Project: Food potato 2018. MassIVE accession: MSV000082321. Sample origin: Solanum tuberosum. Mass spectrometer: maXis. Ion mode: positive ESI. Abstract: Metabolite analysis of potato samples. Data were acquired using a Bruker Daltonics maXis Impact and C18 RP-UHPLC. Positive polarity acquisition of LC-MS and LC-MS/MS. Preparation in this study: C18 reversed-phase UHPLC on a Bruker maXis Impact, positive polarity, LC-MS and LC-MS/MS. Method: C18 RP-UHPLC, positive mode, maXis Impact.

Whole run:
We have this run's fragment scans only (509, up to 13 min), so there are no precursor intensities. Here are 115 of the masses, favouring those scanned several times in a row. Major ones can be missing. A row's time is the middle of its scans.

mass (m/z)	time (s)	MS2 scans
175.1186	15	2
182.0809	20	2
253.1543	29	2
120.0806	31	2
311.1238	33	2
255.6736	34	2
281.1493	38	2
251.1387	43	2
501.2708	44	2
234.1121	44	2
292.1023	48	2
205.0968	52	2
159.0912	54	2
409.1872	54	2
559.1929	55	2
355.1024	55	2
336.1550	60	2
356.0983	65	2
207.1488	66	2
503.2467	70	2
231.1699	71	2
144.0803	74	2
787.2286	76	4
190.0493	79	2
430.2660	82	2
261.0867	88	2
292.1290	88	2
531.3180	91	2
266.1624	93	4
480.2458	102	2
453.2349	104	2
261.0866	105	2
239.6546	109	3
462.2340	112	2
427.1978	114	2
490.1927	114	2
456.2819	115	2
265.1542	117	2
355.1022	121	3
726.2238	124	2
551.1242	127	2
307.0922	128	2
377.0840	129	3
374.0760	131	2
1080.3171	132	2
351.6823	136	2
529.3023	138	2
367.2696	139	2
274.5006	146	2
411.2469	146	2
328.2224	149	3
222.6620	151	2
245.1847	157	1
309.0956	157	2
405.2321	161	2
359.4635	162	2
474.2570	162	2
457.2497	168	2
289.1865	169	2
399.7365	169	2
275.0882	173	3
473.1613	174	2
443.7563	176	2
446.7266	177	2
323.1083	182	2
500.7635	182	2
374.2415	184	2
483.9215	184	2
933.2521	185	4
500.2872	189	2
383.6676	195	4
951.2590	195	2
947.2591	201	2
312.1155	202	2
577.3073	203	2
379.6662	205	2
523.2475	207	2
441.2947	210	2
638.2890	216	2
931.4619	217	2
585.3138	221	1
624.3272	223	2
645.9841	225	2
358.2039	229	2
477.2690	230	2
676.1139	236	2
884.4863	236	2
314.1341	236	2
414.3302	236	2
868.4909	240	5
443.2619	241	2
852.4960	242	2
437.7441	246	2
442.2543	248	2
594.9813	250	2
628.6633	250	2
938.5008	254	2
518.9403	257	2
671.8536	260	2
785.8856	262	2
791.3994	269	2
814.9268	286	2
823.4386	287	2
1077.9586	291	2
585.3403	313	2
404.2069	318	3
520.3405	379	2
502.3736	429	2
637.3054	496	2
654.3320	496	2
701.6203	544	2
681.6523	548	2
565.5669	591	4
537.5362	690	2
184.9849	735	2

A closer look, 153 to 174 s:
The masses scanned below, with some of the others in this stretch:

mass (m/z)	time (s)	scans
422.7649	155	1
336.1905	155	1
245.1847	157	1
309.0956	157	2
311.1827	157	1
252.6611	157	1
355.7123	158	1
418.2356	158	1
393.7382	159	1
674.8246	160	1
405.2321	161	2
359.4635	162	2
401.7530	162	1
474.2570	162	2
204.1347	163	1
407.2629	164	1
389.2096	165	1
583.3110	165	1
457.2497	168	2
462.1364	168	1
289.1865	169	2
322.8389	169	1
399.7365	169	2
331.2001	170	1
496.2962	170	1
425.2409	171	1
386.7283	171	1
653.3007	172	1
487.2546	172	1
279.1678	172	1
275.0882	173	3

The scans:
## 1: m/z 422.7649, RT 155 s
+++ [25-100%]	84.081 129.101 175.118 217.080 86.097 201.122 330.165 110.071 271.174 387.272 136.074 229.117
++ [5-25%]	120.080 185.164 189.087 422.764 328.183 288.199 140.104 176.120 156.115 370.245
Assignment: Small ions: 86.097 C5H12N+, 84.081 C5H10N+. Commonly read as 86.097 (leucine or isoleucine immonium), 84.081 (lysine or pipecolate immonium), though other structures fit. No confident formula. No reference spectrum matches.

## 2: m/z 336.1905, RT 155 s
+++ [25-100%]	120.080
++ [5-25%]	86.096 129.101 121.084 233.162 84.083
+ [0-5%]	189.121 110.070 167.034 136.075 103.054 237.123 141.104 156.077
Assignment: Assigned product ions: 167.034 C8H7O4+, 136.075 C8H10NO+, 110.070 C5H8N3+, 86.096 C5H12N+. C17H26N3O4+; most likely C17H25N3O4 as [M+H]+. No structure assigned. Estimated probability 0.99.
Possible structures for C17H25N3O4 [M+H]+ (probability): Phe-Leu-Gly, CC(C)CC(NC(=O)C(N)Cc1ccccc1)C(=O)NCC(=O)O (11%) | Phe-Ile-Gly, CCC(C)C(NC(=O)C(N)Cc1ccccc1)C(=O)NCC(=O)O (10%) | not listed (79%)

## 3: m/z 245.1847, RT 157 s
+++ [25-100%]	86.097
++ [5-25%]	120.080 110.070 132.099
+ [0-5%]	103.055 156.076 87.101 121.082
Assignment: [M+H]+ of C12H24N2O3; probably H-Ile-Leu-OH, CCC(C)C(N)C(=O)NC(CC(C)C)C(=O)O or a near isomer. Estimated probability 0.78. Likely class: Carboxylic acids and derivatives.

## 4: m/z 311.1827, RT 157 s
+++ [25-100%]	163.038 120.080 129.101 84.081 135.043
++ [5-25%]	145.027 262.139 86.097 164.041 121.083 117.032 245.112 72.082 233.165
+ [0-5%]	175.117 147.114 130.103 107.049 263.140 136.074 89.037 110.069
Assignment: Small ions: 86.097 C5H12N+, 84.081 C5H10N+. Commonly read as 84.081 (lysine or pipecolate immonium), though other structures fit. No confident formula. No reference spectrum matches.

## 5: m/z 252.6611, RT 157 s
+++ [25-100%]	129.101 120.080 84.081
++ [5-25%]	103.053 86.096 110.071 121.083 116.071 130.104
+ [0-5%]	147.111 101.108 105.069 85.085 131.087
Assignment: No confident formula. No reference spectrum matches.

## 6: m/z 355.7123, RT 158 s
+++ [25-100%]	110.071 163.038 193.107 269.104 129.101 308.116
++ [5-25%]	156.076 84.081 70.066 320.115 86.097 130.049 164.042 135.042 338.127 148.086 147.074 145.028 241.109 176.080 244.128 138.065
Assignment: Small ions: 86.097 C5H12N+, 84.081 C5H10N+, 70.066 C4H8N+. Commonly read as 86.097 (leucine or isoleucine immonium), 84.081 (lysine or pipecolate immonium), 70.066 (proline immonium), though other structures fit. No confident formula. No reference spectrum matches.

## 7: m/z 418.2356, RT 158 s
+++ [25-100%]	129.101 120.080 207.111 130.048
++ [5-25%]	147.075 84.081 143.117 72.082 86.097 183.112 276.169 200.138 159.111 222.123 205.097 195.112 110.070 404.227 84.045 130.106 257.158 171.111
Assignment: Small ions: 147.075 C5H11N2O3+, 86.097 C5H12N+, 84.081 C5H10N+, 84.045 C4H6NO+. Commonly read as 86.097 (leucine or isoleucine immonium), 84.081 (lysine or pipecolate immonium), though other structures fit. No confident formula. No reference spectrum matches.

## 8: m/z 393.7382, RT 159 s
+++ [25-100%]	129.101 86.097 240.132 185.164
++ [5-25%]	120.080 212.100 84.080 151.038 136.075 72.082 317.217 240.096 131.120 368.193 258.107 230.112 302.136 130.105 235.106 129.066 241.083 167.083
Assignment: Small ions: 86.097 C5H12N+, 84.080 C5H10N+. Commonly read as 86.097 (leucine or isoleucine immonium), 84.080 (lysine or pipecolate immonium), though other structures fit. No confident formula. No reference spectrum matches.

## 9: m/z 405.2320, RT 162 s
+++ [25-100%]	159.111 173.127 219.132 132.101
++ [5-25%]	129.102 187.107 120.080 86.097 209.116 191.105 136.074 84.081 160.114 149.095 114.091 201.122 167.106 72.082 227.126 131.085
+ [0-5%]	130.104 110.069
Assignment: Peaks explained: 209.116 C12H17O3+, 187.107 C8H15N2O3+, 132.101 C6H14NO2+, 86.097 C5H12N+. C17H33N4O7+; most likely C17H32N4O7 as [M+H]+. No structure assigned.

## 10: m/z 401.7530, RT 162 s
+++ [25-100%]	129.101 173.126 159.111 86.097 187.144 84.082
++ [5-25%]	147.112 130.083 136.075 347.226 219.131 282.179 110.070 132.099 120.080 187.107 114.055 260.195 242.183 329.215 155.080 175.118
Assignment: Small ions: 147.112 C6H15N2O2+, 114.055 C5H8NO2+, 110.070 C5H8N3+, 86.097 C5H12N+, 84.082 C5H10N+. Commonly read as 86.097 (leucine or isoleucine immonium), 84.082 (lysine or pipecolate immonium), though other structures fit. No confident formula. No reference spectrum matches.

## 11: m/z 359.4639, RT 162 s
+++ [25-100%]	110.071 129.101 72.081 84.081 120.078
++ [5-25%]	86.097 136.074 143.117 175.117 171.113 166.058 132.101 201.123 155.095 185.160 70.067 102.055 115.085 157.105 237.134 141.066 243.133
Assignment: Small ions: 110.071 C5H8N3+, 102.055 C4H8NO2+, 86.097 C5H12N+, 84.081 C5H10N+, 72.081 C4H10N+. Commonly read as 110.071 (histidine immonium), 86.097 (leucine or isoleucine immonium), 84.081 (lysine or pipecolate immonium), though other structures fit. No confident formula. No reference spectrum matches.

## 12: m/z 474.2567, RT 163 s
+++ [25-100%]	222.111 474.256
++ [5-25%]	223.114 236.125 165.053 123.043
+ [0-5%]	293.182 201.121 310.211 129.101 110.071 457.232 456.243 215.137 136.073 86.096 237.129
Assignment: Assigned ions: 222.111 C12H16NO3+, 123.043 C7H7O2+. [M+H]+ of C25H35N3O6, probably Di-dihydrocaffeoyl spermidine, O=C(CCc1ccc(O)c(O)c1)NCCCCNCCCNC(=O)CCc1ccc(O)c(O)c1. Estimated probability 0.79. Likely class: Phenols.
Possible structures for C25H35N3O6 [M+H]+ (probability): Di-dihydrocaffeoyl spermidine, O=C(CCc1ccc(O)c(O)c1)NCCCCNCCCNC(=O)CCc1ccc(O)c(O)c1 (79%) | NCCCCN(CCCNC(=O)CCc1ccc(O)c(O)c1)C(=O)CCc1ccc(O)c(O)c1 (6%) | NCCCNCCCCN(C(=O)CCc1ccc(O)c(O)c1)C(=O)CCc1ccc(O)c(O)c1 (3%) | NCCCN(CCCCNC(=O)CCc1ccc(O)c(O)c1)C(=O)CCc1ccc(O)c(O)c1 (3%) | not listed (9%)

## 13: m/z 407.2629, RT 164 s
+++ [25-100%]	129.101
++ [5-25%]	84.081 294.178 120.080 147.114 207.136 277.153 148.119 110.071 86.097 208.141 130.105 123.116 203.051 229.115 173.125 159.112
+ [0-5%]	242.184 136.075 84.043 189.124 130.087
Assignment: Fragment formulas: 277.153 C15H21N2O3+, 110.071 C5H8N3+, 86.097 C5H12N+, 84.081 C5H10N+. [M+H]+ of C21H34N4O4; a weak lead is Lys-Phe-Leu, CC(C)CC(NC(=O)C(Cc1ccccc1)NC(=O)C(N)CCCCN)C(=O)O or something close to it. Estimated probability 0.52. Likely class: Polypeptides.

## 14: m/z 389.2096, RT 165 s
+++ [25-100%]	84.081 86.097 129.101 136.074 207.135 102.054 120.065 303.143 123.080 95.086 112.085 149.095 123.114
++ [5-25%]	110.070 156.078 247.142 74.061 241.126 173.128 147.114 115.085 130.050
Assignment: Small ions: 120.065 C4H10NO3+, 102.054 C4H8NO2+, 95.086 C7H11+, 86.097 C5H12N+, 84.081 C5H10N+. Commonly read as 86.097 (leucine or isoleucine immonium), 84.081 (lysine or pipecolate immonium), though other structures fit. No confident formula. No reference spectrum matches.

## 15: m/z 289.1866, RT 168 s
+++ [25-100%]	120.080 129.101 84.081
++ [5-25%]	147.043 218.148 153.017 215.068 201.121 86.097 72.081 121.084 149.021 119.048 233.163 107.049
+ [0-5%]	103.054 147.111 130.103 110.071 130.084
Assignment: Small ions: 86.097 C5H12N+, 84.081 C5H10N+, 72.081 C4H10N+. Commonly read as 84.081 (lysine or pipecolate immonium), though other structures fit. Tentative formulas, best first: C12H25N4O4+, score 0.19. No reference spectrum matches.

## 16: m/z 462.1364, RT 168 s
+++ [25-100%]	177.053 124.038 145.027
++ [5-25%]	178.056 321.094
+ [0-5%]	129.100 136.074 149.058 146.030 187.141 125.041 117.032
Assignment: No confident formula. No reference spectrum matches.

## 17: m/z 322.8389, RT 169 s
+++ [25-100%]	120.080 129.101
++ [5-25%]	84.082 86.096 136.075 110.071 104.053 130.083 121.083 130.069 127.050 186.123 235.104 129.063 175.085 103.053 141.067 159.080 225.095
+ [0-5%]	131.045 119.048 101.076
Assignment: Small ions: 110.071 C5H8N3+, 86.096 C5H12N+. Commonly read as 86.096 (leucine or isoleucine immonium), though other structures fit. No confident formula. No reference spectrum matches.

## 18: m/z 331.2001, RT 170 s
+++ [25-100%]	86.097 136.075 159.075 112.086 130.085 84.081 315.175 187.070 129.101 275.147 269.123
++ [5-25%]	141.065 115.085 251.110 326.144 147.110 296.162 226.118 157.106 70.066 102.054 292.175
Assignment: Losses from the precursor: H2O + NH3 to 296.162. Small ions: 141.065 C6H9N2O2+, 102.054 C4H8NO2+, 86.097 C5H12N+, 84.081 C5H10N+, 70.066 C4H8N+. Commonly read as 86.097 (leucine or isoleucine immonium), 84.081 (lysine or pipecolate immonium), though other structures fit. No confident formula. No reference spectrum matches.

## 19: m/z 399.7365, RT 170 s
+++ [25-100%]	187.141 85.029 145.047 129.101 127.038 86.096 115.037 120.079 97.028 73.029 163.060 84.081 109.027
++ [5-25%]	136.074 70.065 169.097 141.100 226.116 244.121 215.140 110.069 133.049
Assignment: Small ions: 86.096 C5H12N+, 85.029 C4H5O2+, 84.081 C5H10N+, 73.029 C3H5O2+, 70.065 C4H8N+. Commonly read as 86.096 (leucine or isoleucine immonium), 84.081 (lysine or pipecolate immonium), 70.065 (proline immonium), though other structures fit. No confident formula. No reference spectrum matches.

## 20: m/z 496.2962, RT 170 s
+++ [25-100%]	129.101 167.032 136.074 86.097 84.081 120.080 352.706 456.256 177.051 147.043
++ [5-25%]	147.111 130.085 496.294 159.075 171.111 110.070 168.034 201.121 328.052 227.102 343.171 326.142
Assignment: Small ions: 86.097 C5H12N+, 84.081 C5H10N+. Commonly read as 86.097 (leucine or isoleucine immonium), 84.081 (lysine or pipecolate immonium), though other structures fit. No confident formula. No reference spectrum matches.

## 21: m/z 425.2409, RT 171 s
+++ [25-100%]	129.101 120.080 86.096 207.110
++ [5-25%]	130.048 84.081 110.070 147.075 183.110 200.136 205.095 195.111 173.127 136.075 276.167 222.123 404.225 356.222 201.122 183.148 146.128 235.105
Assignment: Small ions: 147.075 C5H11N2O3+, 146.128 C6H16N3O+, 86.096 C5H12N+, 84.081 C5H10N+. Commonly read as 84.081 (lysine or pipecolate immonium), though other structures fit. No confident formula. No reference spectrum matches.

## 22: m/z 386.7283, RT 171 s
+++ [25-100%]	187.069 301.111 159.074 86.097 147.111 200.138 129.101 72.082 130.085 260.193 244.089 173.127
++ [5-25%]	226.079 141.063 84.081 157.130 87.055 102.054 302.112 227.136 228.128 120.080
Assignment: Small ions: 102.054 C4H8NO2+, 87.055 C3H7N2O+, 86.097 C5H12N+, 84.081 C5H10N+, 72.082 C4H10N+. Commonly read as 86.097 (leucine or isoleucine immonium), 84.081 (lysine or pipecolate immonium), though other structures fit. No confident formula. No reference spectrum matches.

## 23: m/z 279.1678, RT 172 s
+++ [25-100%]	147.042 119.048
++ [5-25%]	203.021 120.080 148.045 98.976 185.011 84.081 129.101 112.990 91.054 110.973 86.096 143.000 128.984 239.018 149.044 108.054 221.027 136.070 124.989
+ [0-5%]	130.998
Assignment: Tentative composition C15H23N2O3+. This scan alone may not settle the call. Much of the strong signal is not assigned to this ion.

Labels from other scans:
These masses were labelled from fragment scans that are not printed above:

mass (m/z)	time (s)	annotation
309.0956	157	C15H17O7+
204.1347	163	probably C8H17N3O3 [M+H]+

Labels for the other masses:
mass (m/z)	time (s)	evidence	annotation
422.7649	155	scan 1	no label
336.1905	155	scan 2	probably C17H25N3O4 [M+H]+
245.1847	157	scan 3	likely H-Ile-Leu-OH or an isomer, C12H24N2O3 [M+H]+
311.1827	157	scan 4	no label
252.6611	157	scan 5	no label
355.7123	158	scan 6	no label
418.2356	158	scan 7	no label
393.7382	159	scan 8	no label
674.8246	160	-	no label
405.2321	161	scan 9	probably C17H32N4O7 [M+H]+
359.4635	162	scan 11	no label
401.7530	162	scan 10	no label
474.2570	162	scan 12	likely Di-dihydrocaffeoyl spermidine, C25H35N3O6 [M+H]+
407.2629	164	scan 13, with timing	tentatively Lys-Phe-Leu or an isomer, C21H34N4O4 [M+H]+, though it may just be [2M+H]+ of the molecule that gives 204.1347 (C8H17N3O3)
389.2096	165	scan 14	no label
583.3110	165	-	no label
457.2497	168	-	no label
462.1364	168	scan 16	no label
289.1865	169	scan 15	no label
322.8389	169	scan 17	no label
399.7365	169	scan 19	no label
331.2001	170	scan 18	no label
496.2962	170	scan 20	no label
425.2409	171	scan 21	no label
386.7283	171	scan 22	no label
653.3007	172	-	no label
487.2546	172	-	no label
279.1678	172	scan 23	tentatively C15H23N2O3+ (the spectrum may be mixed)
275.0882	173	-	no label